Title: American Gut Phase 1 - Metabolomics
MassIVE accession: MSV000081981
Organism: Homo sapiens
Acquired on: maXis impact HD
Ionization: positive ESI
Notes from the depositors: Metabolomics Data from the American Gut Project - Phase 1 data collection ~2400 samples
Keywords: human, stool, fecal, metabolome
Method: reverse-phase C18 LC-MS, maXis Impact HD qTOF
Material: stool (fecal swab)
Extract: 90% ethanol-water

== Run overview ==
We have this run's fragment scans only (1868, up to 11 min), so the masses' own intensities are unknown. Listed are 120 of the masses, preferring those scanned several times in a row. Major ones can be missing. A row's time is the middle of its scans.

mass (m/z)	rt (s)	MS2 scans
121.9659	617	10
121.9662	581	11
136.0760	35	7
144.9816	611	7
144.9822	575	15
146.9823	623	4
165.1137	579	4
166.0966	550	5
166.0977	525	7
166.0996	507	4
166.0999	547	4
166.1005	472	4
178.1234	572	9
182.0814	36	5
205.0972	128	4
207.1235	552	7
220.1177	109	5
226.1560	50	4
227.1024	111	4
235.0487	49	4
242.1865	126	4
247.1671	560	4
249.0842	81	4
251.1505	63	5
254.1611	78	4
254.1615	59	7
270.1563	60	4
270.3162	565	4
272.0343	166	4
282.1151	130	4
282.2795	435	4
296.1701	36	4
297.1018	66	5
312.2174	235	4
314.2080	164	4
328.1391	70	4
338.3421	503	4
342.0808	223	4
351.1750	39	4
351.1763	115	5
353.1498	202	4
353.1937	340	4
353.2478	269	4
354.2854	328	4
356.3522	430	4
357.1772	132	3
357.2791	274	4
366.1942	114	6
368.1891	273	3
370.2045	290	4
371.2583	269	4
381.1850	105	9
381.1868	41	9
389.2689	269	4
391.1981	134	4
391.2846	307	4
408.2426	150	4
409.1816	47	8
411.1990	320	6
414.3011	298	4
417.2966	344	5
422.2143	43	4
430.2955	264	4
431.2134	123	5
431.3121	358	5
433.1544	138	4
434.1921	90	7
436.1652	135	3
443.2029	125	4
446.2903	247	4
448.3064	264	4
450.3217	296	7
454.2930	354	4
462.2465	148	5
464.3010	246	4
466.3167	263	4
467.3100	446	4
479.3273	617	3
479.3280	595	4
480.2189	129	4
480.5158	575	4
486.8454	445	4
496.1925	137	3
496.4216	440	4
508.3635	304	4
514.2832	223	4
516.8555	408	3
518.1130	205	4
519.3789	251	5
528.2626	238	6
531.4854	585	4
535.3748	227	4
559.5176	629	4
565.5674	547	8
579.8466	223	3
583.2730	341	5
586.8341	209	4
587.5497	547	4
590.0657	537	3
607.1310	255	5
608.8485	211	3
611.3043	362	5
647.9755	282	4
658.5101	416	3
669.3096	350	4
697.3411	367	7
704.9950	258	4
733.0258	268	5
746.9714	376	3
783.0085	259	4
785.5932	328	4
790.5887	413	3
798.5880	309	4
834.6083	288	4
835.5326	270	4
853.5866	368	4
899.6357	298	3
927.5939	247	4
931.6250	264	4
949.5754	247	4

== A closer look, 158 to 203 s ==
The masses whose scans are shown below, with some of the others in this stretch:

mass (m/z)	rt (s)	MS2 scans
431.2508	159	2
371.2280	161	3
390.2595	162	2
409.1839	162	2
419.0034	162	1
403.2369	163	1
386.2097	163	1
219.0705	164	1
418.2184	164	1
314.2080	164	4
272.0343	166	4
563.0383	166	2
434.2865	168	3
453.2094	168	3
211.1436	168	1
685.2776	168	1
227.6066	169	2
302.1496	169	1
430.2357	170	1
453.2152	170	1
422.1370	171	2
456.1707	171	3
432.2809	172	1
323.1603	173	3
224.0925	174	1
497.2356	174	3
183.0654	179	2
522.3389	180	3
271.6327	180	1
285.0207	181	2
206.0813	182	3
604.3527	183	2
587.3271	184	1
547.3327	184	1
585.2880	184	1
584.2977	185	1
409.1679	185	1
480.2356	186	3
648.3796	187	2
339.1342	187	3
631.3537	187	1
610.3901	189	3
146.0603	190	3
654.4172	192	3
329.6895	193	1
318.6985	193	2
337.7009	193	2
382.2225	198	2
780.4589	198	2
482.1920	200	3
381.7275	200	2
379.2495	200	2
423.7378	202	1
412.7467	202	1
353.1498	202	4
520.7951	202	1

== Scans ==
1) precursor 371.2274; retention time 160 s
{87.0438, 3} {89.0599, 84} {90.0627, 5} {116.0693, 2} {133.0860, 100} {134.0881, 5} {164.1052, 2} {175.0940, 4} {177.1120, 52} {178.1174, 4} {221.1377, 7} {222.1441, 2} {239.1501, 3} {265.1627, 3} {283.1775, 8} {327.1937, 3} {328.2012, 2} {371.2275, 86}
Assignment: Likely Octaethylene glycol, OCCOCCOCCOCCOCCOCCOCCOCCO (C16H34O9, [M+H]+). Likely class: Organooxygen compounds.
Possible structures for C16H34O9 [M+H]+ (probability): Octaethylene glycol, OCCOCCOCCOCCOCCOCCOCCOCCO 90% | something else 10%
Peaks: 89.0599 = C4H9O2+ (piece *CCOCCO) | 133.0860 = C6H13O3+ (piece *CCOCCOCCO) | 177.1120 = C8H17O4+ (piece *CCOCCOCCOCCO) | 371.2275 = C16H35O9+ precursor

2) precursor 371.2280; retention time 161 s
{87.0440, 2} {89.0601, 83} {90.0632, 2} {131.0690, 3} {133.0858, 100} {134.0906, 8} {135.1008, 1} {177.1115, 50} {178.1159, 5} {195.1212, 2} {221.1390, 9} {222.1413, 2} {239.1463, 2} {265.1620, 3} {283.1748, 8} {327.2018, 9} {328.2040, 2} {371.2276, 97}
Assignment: Octaethylene glycol, OCCOCCOCCOCCOCCOCCOCCOCCO; C16H34O9, [M+H]+. No standard was run.
Possible structures for C16H34O9 [M+H]+ (probability): Octaethylene glycol, OCCOCCOCCOCCOCCOCCOCCOCCO 90% | something else 10%
Peaks: 89.0601 = C4H9O2+ (piece *CCOCCO) | 133.0858 = C6H13O3+ (piece *CCOCCOCCO) | 177.1115 = C8H17O4+ (piece *CCOCCOCCOCCO) | 221.1390 = C10H21O5+ (piece *CCOCCOCCOCCOCCO) | 283.1748 = C12H27O7+ (piece *OCCOCCOCCOCCOCCOCCO) | 327.2018 = C14H31O8+ (loss of C2H4O) | 371.2276 = C16H35O9+ precursor

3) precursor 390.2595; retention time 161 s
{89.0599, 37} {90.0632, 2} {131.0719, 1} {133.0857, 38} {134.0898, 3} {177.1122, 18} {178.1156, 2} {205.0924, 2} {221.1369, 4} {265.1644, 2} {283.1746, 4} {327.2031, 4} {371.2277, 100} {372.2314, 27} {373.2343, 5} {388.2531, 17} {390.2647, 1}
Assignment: Fragments with one fitting formula: 133.0857 C6H13O3+, 89.0599 C4H9O2+. Formula: undetermined. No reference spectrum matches.

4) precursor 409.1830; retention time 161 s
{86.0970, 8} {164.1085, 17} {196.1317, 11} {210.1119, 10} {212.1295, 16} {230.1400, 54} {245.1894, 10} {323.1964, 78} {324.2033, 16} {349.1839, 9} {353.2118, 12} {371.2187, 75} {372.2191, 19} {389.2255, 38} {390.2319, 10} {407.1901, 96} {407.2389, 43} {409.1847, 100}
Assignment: Appears at about the same time as scan 1, and together they fit one molecule, C16H34O9, as [M+H]+ there and [M+K]+ here. That would make the ion C16H34KO9+.

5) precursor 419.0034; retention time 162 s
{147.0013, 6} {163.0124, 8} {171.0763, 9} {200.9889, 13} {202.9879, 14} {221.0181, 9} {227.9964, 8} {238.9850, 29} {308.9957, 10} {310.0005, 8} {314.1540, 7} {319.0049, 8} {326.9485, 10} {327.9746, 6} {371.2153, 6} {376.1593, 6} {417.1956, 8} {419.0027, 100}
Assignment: Fragments with one fitting formula: 171.0763 C7H11N2O3+. Formula: undetermined. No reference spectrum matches.

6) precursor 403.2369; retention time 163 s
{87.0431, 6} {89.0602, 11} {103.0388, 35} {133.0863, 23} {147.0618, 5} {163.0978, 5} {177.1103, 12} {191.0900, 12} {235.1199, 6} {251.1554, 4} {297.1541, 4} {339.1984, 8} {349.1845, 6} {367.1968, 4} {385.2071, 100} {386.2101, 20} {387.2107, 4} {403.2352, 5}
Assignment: Likely magnesium adduct ion: MgC14H36N4O6Na+.

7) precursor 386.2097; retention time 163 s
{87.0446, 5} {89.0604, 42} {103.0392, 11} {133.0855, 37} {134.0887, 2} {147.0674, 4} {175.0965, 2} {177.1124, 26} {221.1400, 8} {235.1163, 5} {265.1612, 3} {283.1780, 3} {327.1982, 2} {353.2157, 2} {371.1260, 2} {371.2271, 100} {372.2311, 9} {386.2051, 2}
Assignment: Likely magnesium adduct ion: MgC13H34N2O9+. A better scan would help confirm this.

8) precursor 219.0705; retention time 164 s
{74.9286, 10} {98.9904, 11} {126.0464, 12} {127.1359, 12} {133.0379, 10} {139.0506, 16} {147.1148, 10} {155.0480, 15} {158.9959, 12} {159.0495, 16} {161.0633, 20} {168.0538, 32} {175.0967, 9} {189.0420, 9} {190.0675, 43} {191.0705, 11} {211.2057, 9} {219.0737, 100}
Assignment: Neutral losses: C2H4O2 to 159.0495. Formula: undetermined. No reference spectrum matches.

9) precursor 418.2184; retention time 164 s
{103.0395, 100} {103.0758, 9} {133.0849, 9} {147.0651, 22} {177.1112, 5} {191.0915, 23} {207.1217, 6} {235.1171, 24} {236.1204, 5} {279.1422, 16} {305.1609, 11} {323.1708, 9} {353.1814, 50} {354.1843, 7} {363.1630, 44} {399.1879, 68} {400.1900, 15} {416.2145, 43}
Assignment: Fragments with one fitting formula: 103.0758 C5H11O2+, 103.0395 C4H7O3+. Formula: undetermined. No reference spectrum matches.

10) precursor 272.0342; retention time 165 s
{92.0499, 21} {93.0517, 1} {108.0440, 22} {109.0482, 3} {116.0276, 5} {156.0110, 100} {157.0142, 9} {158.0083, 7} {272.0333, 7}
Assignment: [M+H]+ of C9H10N4O2S2; a weak lead is sulfamethizole, Cc1nnc(NS(=O)(=O)c2ccc(N)cc2)s1 or something close to it. The selected precursor is its M+1 isotope peak.

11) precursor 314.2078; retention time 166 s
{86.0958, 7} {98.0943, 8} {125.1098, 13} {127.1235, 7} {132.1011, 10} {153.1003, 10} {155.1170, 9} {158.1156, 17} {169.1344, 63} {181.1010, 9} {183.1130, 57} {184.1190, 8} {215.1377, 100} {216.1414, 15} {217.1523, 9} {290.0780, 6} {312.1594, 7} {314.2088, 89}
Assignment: Fragments with one fitting formula: 169.1344 C9H17N2O+, 127.1235 C7H15N2+. Formula: undetermined. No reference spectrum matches.

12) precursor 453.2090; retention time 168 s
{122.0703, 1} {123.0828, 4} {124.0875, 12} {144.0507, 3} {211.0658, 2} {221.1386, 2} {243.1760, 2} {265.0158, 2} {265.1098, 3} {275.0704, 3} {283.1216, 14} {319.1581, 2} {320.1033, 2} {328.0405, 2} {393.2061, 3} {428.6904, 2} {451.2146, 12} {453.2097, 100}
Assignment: Best ion formula, uncertain: C24H31F2O6+. A better scan would help confirm this.

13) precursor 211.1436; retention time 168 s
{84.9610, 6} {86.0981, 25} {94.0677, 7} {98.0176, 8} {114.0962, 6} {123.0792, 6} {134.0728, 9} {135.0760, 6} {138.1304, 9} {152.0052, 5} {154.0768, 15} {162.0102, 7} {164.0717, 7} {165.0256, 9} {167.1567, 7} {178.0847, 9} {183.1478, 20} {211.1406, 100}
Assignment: Neutral losses: CO to 183.1478. Formula: undetermined. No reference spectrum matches.

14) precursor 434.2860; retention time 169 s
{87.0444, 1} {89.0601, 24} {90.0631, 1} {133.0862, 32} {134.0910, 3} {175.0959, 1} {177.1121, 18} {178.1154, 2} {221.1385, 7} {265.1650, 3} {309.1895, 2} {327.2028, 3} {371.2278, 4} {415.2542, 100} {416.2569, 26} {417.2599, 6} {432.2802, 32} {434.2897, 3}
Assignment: Fragments with one fitting formula: 133.0862 C6H13O3+, 89.0601 C4H9O2+. Formula: undetermined. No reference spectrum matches.

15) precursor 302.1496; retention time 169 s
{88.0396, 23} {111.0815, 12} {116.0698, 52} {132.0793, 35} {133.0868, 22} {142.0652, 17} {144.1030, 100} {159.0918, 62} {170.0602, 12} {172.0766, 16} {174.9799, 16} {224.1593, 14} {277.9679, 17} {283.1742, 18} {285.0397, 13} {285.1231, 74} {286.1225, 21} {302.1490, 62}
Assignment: Likely trp-pro, NC(Cc1c[nH]c2ccccc12)C(=O)N1CCCC1C(=O)O or a close isomer (C16H19N3O3, [M+H]+).
Possible structures for C16H19N3O3 [M+H]+ (probability): trp-pro, NC(Cc1c[nH]c2ccccc12)C(=O)N1CCCC1C(=O)O 45% | something else 55%
Peaks: 88.0396 = C3H6NO2+ | 111.0815 = C7H11O+ | 116.0698 = C5H10NO2+ | 142.0652 = C10H8N+ | 144.1030 = C7H14NO2+ | 159.0918 = C10H11N2+ | 170.0602 = C11H8NO+ | 172.0766 = C11H10NO+ | 285.1231 = C16H17N2O3+ (loss of NH3) | 302.1490 = C16H20N3O3+ precursor

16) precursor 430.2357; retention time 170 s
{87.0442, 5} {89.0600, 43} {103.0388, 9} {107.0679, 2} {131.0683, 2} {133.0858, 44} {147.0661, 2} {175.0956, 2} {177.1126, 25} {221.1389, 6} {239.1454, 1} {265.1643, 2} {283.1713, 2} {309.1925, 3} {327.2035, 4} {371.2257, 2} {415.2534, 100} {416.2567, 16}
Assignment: Fragments with one fitting formula: 133.0858 C6H13O3+, 103.0388 C4H7O3+, 89.0600 C4H9O2+. Formula: undetermined. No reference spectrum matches.

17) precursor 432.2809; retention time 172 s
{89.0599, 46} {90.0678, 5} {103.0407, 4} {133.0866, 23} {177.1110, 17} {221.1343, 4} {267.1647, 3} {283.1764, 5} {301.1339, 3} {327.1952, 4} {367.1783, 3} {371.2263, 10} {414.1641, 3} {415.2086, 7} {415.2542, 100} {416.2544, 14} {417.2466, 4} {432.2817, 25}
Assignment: Best ion formula, uncertain: C18H42NO10+. This ion alone may not settle the call.
Peaks: 89.0599 = C4H9O2+ | 133.0866 = C6H13O3+ | 283.1764 = C12H27O7+ | 415.2542 = C18H39O10+ (loss of NH3) | 432.2817 = C18H42NO10+ precursor

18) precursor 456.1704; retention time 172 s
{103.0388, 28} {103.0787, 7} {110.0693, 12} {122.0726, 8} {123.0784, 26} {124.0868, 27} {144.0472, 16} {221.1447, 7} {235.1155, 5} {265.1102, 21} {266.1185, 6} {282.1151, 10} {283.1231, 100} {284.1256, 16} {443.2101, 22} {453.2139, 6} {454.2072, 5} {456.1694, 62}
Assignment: Fragments with one fitting formula: 124.0868 C6H10N3+, 103.0388 C4H7O3+. Formula: undetermined. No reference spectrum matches.

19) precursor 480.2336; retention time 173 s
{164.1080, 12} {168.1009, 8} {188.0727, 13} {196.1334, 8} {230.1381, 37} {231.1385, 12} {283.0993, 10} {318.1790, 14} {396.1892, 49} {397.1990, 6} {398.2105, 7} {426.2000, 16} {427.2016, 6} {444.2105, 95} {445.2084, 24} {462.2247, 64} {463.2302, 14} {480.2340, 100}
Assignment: Neutral losses: H2O to 462.2247. Formula: undetermined. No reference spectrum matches.

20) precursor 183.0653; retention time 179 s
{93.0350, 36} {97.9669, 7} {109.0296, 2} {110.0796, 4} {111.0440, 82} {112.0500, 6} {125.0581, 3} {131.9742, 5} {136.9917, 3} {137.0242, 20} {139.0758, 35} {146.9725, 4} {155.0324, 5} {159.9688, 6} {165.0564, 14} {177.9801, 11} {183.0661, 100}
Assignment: Best ion formula, uncertain: C9H11O4+. This ion alone may not settle the call.
Peaks: 111.0440 = C6H7O2+ (loss of C3H4O2) | 137.0242 = C7H5O3+ (loss of C2H6O) | 139.0758 = C8H11O2+ (loss of CO2) | 183.0661 = C9H11O4+ precursor

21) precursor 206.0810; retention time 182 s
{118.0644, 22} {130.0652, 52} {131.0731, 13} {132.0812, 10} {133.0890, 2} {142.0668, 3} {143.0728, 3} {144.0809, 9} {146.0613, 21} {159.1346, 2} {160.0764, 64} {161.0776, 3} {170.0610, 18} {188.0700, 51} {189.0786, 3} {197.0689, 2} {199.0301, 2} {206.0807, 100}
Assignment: [M+H]+, C11H11NO3, O=C(O)C(O)Cc1c[nH]c2ccccc12, Indolelactic acid [level 2]. Compound class: Organoheterocyclic compounds / Indoles and derivatives.
Peaks: 118.0644 = C8H8N+ (piece *c1c[nH]c2ccccc12) | 130.0652 = C9H8N+ indolylmethyl (quinolinium) | 131.0731 = C9H9N+• | 132.0812 = C9H10N+ (piece *Cc1c[nH]c2ccccc12) | 144.0809 = C10H10N+ (loss of CH2O3) | 160.0764 = C10H10NO+ (loss of CH2O2) | 170.0610 = C11H8NO+ (loss of 2 H2O) | 188.0700 = C11H10NO2+ (loss of H2O) | 206.0807 = C11H12NO3+ precursor

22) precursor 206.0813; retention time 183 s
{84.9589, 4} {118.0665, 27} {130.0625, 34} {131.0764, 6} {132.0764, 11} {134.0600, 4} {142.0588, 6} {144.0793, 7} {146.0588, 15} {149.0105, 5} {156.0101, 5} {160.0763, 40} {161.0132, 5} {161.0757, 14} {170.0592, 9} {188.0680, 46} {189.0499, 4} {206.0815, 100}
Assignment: Neutral formula C11H11NO3 ([M+H]+); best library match Indolelactic acid, SMILES O=C(O)C(O)Cc1c[nH]c2ccccc12.
Peaks: 160.0763 = C10H10NO+ (loss of CH2O2) | 206.0815 = C11H12NO3+ precursor

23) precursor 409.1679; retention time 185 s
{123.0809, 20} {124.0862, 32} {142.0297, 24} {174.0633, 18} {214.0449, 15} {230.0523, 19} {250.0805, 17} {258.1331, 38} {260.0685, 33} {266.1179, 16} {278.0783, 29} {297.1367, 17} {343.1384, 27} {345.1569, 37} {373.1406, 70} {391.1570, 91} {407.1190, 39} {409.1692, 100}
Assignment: Neutral losses: H2O to 391.1570. Fragments with one fitting formula: 123.0809 C8H11O+. Formula: undetermined. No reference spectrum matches.

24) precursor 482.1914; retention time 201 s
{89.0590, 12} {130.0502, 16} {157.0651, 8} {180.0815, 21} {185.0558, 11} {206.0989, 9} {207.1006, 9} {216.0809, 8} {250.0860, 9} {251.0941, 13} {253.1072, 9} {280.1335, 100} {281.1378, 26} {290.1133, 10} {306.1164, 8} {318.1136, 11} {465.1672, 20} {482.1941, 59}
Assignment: Candidate ion formulas, none certain: C25H28N3O7+ 0.62. If C25H28N3O7+: fragments: 465.1672 C25H25N2O7+, 318.1136 C20H16NO3+, 290.1133 C14H16N3O4+, 280.1335 C18H18NO2+, 253.1072 C13H17O5+, 250.0860 C16H12NO2+, 216.0809 C16H10N+, 185.0558 C7H9N2O4+, 180.0815 C13H10N+, 157.0651 C11H9O+, 130.0502 C5H8NO3+. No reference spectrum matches.

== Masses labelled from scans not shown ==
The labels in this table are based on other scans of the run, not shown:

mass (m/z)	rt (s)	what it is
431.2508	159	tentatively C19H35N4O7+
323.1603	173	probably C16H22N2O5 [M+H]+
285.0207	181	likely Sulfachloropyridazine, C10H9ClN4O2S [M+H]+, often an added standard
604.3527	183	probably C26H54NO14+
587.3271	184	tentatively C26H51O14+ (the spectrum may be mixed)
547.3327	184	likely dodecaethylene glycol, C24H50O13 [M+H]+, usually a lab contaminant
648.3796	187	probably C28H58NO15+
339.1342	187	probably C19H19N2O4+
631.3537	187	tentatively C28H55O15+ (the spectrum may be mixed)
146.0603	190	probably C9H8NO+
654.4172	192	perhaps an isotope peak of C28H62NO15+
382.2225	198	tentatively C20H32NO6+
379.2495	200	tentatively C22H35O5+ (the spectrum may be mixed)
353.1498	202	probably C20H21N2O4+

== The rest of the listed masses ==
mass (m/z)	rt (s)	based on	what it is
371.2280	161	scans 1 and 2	likely Octaethylene glycol, C16H34O9 [M+H]+, usually a lab contaminant
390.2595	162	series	likely a PEG-type polymer or detergent, in a series 44.026 Da apart in neutral mass
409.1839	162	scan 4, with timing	probably [M+K]+ of the molecule that gives 371.2280 (likely Octaethylene glycol), usually a lab contaminant
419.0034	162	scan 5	unknown
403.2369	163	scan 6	probably a magnesium adduct ion
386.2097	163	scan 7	probably a magnesium adduct ion
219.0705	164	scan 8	unknown
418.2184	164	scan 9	unknown
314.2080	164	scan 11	unknown
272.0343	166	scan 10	perhaps an isotope peak of C9H11N4O2S2+
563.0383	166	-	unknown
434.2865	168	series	likely a PEG-type polymer or detergent, in a series 44.026 Da apart in neutral mass
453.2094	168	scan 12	tentatively C24H31F2O6+, in a PEG-type series, so probably a contaminant
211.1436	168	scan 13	unknown
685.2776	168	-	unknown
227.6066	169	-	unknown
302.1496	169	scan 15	likely trp-pro or an isomer, C16H19N3O3 [M+H]+
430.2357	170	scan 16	unknown
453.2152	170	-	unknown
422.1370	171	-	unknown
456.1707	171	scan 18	unknown
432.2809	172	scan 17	tentatively C18H42NO10+
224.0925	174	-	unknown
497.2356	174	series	likely a PEG-type polymer or detergent, in a series 44.026 Da apart in neutral mass
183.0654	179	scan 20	tentatively C9H11O4+
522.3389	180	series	likely a PEG-type polymer or detergent, in a series 44.026 Da apart in neutral mass
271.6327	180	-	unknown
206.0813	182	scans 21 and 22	putatively Indolelactic acid, C11H11NO3 [M+H]+
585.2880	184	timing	probably [M+K]+ of the molecule that gives 547.3327 (likely dodecaethylene glycol), usually a lab contaminant
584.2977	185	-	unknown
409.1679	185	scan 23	unknown
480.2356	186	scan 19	unknown
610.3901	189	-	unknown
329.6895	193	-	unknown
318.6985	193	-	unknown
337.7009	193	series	likely a PEG-type polymer or detergent, in a series 44.026 Da apart in neutral mass
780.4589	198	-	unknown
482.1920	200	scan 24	unknown
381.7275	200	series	likely a PEG-type polymer or detergent, in a series 44.026 Da apart in neutral mass
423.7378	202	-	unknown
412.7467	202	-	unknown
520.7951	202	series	likely a PEG-type polymer or detergent, in a series 44.026 Da apart in neutral mass

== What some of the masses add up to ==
- At 161 s, 2 masses probably come from one molecule, likely Octaethylene glycol (C16H34O9), usually a lab contaminant: 371.2280 [M+H]+ and 409.1839 [M+K]+.
- At 184 s, 2 masses probably come from one molecule, likely dodecaethylene glycol (C24H50O13), usually a lab contaminant: 547.3327 [M+H]+ and 585.2880 [M+K]+.